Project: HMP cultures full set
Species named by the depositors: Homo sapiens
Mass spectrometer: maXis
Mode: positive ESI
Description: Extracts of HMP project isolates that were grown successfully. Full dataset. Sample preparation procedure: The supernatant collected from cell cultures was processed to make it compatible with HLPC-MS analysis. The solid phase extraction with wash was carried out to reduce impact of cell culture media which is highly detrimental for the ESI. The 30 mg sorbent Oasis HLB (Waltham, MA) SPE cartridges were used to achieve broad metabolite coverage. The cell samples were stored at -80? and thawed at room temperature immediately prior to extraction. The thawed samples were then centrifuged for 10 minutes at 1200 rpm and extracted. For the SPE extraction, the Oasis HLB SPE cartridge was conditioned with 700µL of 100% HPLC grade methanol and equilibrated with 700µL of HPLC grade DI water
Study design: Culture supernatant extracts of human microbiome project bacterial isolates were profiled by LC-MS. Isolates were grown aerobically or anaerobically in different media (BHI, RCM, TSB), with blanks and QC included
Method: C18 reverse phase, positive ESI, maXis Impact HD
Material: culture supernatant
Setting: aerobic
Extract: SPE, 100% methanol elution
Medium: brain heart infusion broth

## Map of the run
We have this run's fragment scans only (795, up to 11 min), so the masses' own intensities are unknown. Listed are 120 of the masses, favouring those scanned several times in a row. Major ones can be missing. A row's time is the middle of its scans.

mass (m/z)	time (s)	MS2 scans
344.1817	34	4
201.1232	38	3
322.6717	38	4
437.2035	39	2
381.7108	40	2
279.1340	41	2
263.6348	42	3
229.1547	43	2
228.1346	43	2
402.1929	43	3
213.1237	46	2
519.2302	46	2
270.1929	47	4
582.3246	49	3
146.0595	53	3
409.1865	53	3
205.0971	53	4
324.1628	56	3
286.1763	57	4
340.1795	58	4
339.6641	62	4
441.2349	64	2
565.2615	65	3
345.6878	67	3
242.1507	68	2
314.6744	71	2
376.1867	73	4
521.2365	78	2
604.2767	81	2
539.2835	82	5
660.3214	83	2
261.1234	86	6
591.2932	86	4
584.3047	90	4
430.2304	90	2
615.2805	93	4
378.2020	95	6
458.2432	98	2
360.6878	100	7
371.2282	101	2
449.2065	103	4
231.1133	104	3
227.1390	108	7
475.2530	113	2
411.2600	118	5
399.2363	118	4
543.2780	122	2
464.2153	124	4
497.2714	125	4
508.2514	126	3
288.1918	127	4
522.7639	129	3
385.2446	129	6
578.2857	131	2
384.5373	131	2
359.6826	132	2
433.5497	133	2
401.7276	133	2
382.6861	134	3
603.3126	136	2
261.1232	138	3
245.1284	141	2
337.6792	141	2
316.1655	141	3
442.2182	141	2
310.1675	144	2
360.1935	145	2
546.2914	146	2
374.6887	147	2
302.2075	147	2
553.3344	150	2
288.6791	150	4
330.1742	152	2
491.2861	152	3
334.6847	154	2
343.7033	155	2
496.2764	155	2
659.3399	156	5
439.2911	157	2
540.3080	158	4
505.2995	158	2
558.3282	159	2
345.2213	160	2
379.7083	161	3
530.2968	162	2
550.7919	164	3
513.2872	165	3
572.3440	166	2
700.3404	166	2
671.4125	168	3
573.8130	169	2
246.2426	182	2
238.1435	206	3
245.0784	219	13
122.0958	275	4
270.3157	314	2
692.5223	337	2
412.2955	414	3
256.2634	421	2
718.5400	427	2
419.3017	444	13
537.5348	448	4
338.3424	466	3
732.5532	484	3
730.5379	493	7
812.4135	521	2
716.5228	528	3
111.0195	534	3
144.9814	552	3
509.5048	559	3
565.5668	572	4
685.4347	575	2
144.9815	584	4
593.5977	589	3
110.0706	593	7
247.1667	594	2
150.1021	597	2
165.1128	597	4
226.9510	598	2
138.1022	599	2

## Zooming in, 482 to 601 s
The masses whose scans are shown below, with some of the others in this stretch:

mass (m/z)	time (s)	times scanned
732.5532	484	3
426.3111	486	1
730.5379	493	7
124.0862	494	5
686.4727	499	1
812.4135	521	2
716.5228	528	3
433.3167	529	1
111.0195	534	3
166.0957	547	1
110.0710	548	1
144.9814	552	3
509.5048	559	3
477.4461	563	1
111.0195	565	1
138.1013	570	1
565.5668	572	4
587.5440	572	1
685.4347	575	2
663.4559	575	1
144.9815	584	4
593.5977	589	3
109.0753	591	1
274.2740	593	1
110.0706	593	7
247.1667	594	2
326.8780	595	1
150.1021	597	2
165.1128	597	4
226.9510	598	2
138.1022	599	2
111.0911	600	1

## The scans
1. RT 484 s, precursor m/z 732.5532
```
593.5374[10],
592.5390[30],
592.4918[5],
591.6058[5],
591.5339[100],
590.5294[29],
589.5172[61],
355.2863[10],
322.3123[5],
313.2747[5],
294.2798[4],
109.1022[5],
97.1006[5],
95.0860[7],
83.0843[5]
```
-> [M+H]+ of PE 35:1, C40H78NO8P (rule-based lipid annotation).
Peak assignments: 83.0843: C6H11+ | 95.0860: C7H11+ | 97.1006: C7H13+ | 294.2798: C19H36NO+ | 313.2747: C19H37O3+ | 355.2863: C24H37NO+• | 589.5172: C38H69O4+ | 591.5339: C38H71O4+ loss of C2H8NO4P | 592.4918: C36H66NO5+

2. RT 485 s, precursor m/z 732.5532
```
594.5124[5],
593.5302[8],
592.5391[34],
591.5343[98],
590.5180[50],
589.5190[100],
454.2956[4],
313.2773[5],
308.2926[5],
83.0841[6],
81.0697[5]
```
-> Fragments are those of a phosphatidylethanolamine. Mass fits PE 35:1, C40H78NO8P, as [M+H]+.
Peak assignments: 81.0697: C6H9+ | 83.0841: C6H11+ | 308.2926: C20H38NO+ | 589.5190: C38H69O4+ | 591.5343: C38H71O4+ loss of C2H8NO4P

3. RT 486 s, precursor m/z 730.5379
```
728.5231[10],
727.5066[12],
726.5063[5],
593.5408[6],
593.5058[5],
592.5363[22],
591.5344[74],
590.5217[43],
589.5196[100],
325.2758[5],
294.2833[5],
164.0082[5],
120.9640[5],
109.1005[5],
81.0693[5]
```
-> Fragments are those of a phosphatidylethanolamine. Mass fits PE 35:2, C40H76NO8P, as [M+H]+.
Peak assignments: 81.0693: C6H9+ | 109.1005: C8H13+ | 589.5196: C38H69O4+ loss of C2H8NO4P | 591.5344: C38H71O4+ loss of C2H6NO4P | 593.5058: C37H70O3P+ loss of C3H7NO5

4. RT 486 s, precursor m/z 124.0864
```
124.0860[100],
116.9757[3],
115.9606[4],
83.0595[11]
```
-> Composition C6H10N3+; not identified further. This scan alone may not settle the call.
Peak assignments: 83.0595: C4H7N2+ loss of C2H3N | 124.0860: C6H10N3+ precursor

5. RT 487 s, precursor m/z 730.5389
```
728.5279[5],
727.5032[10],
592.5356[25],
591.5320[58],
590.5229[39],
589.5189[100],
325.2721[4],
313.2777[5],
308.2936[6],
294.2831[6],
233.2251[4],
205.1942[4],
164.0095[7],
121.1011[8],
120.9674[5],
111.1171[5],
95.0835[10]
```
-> phosphatidylethanolamine; PE 35:2; C40H76NO8P; [M+H]+.
Peak assignments: 111.1171: C8H15+ | 120.9674: C2H2O4P+ | 121.1011: C9H13+ | 164.0095: C4H7NO4P+ | 205.1942: C15H25+ | 233.2251: C17H29+ | 308.2936: C20H38NO+ | 325.2721: C20H37O3+ | 589.5189: C38H69O4+ loss of C2H8NO4P | 591.5320: C38H71O4+ loss of C2H6NO4P

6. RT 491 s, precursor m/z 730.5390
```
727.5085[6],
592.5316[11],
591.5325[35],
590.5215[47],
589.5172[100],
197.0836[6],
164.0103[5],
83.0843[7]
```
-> [M+H]+ of PE 35:2, C40H76NO8P (rule-based lipid annotation). Only the total of carbons and double bonds is known.
Peak assignments: 83.0843: C6H11+ | 164.0103: C4H7NO4P+ | 589.5172: C38H69O4+ loss of C2H8NO4P | 591.5325: C38H71O4+ loss of C2H6NO4P

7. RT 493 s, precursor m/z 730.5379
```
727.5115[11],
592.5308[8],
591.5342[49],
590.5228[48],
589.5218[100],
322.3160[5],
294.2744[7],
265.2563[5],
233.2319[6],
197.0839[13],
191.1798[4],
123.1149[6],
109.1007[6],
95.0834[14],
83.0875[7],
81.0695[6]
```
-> [M+H]+ of PE 35:2, C40H76NO8P (rule-based lipid annotation).
Peak assignments: 81.0695: C6H9+ | 109.1007: C8H13+ | 191.1798: C14H23+ | 197.0839: C13H11NO+• | 589.5218: C38H69O4+ loss of C2H8NO4P | 591.5342: C38H71O4+ loss of C2H6NO4P | 592.5308: C37H70NO4+ loss of C3H7O4P

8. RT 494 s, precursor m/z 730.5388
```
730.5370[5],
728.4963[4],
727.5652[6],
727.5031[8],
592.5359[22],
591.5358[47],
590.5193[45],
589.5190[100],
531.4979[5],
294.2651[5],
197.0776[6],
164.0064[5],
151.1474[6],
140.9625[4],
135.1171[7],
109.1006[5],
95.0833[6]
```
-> Lipid: PE 35:2 (C40H76NO8P, [M+H]+). Sum composition; the individual chains are not resolved.
Peak assignments: 109.1006: C8H13+ | 135.1171: C10H15+ | 151.1474: C11H19+ | 531.4979: C32H67O5+ loss of C8H10NO3P | 589.5190: C38H69O4+ loss of C2H8NO4P | 591.5358: C38H71O4+ loss of C2H6NO4P | 730.5370: C40H77NO8P+ precursor

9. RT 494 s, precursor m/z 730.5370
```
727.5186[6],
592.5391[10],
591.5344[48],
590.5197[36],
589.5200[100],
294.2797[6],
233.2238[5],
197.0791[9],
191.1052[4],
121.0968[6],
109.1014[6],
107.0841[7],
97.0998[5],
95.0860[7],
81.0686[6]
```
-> Level 3: PE 35:2 | C40H76NO8P | [M+H]+. Only the total of carbons and double bonds is known.
Peak assignments: 81.0686: C6H9+ | 95.0860: C7H11+ | 97.0998: C7H13+ | 107.0841: C8H11+ | 109.1014: C8H13+ | 191.1052: C12H15O2+ | 197.0791: C10H13O4+ | 294.2797: C19H36NO+ | 589.5200: C38H69O4+ loss of C2H8NO4P | 591.5344: C38H71O4+ loss of C2H6NO4P

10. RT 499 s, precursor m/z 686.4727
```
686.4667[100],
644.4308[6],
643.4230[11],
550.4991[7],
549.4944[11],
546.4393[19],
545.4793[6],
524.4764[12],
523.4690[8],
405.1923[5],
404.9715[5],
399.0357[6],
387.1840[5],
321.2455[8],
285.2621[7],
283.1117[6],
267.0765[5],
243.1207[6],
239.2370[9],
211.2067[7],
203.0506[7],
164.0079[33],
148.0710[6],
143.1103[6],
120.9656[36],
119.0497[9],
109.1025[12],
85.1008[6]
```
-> Composition C35H70NNaO8P+; not identified further.

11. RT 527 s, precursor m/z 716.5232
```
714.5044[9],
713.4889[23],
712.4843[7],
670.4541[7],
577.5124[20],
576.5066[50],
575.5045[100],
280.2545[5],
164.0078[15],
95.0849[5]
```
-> [M+H]+ of PE 34:2, C39H74NO8P (rule-based lipid annotation). Sum composition; the individual chains are not resolved.
Peak assignments: 95.0849: C7H11+ | 575.5045: C37H67O4+ loss of C2H8NO4P | 576.5066: C33H71NO4P+ loss of C6H4O4

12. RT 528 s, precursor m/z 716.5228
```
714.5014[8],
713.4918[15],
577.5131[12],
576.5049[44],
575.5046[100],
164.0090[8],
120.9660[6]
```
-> Lipid: PE 34:2 (C39H74NO8P, [M+H]+).
Peak assignments: 164.0090: C4H7NO4P+ | 575.5046: C37H67O4+ loss of C2H8NO4P

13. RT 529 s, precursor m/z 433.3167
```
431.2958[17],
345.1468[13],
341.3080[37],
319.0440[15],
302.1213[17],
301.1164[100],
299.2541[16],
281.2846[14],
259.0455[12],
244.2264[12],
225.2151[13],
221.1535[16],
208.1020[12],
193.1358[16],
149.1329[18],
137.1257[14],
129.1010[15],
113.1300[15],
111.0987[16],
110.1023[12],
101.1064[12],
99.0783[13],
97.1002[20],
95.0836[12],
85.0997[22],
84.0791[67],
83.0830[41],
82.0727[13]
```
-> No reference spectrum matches. Formula: undetermined. Low-mass fragments fit 149.1329 C11H17+, 101.1064 C5H13N2+, 97.1002 C7H13+, 85.0997 C6H13+.

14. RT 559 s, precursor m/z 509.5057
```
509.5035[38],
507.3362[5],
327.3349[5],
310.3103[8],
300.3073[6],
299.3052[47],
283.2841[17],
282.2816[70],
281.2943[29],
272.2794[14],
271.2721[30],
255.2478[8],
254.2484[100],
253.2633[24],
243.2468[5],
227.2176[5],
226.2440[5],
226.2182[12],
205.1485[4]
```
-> Likely formula C32H64N2O2 ([M+H]+, ion C32H65N2O2+). Likely class: Fatty Acyls.
Peak assignments: 253.2633: C16H33N2+ | 254.2484: C16H32NO+ | 271.2721: C16H35N2O+ | 281.2943: C18H37N2+ | 299.3052: C18H39N2O+ | 310.3103: C20H40NO+ loss of C12H25NO | 327.3349: C20H43N2O+ loss of C12H22O | 509.5035: C32H65N2O2+ precursor
Chance of each structure for C32H64N2O2 [M+H]+: 50% N-[2-(tetradecanoylamino)ethyl]hexadecanamide, CCCCCCCCCCCCCCCC(=O)NCCNC(=O)CCCCCCCCCCCCC | 50% other

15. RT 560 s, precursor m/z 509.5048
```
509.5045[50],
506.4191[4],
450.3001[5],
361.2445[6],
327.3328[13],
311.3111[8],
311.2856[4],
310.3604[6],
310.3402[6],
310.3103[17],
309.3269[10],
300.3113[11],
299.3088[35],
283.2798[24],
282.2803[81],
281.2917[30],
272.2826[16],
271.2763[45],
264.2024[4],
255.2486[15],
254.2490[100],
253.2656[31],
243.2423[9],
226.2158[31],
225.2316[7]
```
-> Likely formula C32H64N2O2 ([M+H]+, ion C32H65N2O2+).
Peak assignments: 225.2316: C14H29N2+ | 226.2158: C14H28NO+ | 243.2423: C14H31N2O+ | 254.2490: C16H32NO+ | 282.2803: C18H36NO+ | 309.3269: C20H41N2+ | 310.3103: C20H40NO+ loss of C12H25NO | 509.5045: C32H65N2O2+ precursor
Chance of each structure for C32H64N2O2 [M+H]+: 50% N-[2-(tetradecanoylamino)ethyl]hexadecanamide, CCCCCCCCCCCCCCCC(=O)NCCNC(=O)CCCCCCCCCCCCC | 50% other

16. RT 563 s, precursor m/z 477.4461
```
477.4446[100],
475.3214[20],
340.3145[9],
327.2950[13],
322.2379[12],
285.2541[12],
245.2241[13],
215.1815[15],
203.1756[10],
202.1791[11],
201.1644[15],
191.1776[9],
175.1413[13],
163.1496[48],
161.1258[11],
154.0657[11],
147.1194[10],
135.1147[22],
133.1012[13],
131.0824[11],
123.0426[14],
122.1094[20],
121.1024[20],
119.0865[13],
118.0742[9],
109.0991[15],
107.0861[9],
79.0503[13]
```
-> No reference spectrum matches. Formula: undetermined. Low-mass fragments fit 133.1012 C10H13+, 107.0861 C8H11+.

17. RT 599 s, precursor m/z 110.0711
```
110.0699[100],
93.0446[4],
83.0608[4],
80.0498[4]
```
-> Likely formula C5H7N3 ([M+H]+, ion C5H8N3+).
Peak assignments: 83.0608: C4H7N2+ loss of HCN | 93.0446: C5H5N2+ loss of NH3 | 110.0699: C5H8N3+ precursor
Chance of each structure for C5H7N3 [M+H]+: 9% 2-amino-4-methylpyrimidine, Cc1ccnc(N)n1 | 4% 3,4-diaminopyridine, N=c1cc[nH]cc1N | 4% 2,3-Diaminopyridine, Nc1cccnc1N | 83% other

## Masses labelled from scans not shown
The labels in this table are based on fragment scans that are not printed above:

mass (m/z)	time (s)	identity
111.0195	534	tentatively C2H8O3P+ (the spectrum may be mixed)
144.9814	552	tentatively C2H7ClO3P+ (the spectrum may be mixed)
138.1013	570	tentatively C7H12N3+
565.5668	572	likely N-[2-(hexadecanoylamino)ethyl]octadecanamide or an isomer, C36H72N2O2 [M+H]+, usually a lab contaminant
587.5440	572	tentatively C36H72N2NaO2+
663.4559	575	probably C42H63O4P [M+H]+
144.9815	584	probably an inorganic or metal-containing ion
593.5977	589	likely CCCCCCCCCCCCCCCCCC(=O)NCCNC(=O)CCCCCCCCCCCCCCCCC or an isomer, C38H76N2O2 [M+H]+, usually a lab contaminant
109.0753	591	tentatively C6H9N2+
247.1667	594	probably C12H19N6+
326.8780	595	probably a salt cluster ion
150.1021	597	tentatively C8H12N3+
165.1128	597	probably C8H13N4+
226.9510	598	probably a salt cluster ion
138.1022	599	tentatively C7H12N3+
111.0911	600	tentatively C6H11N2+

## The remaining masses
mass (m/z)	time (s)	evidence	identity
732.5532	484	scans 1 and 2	PE 35:1, C40H78NO8P [M+H]+
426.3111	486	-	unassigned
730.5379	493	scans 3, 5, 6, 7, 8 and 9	PE 35:2, C40H76NO8P [M+H]+
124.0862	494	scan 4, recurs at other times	probably C6H10N3+ (perhaps background, or a peak's tail)
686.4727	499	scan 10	probably C35H70NNaO8P+
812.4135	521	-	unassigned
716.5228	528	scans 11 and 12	PE 34:2, C39H74NO8P [M+H]+
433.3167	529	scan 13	unassigned
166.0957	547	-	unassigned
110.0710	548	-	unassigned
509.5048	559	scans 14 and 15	probably C32H64N2O2 [M+H]+
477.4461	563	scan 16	unassigned
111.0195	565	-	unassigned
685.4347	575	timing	probably [M+Na]+ of the molecule that gives 663.4559 (C42H63O4P)
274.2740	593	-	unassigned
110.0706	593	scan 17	probably C5H7N3 [M+H]+

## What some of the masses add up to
- At 575 s, 2 masses probably come from one molecule, C42H63O4P: 663.4559 [M+H]+ and 685.4347 [M+Na]+.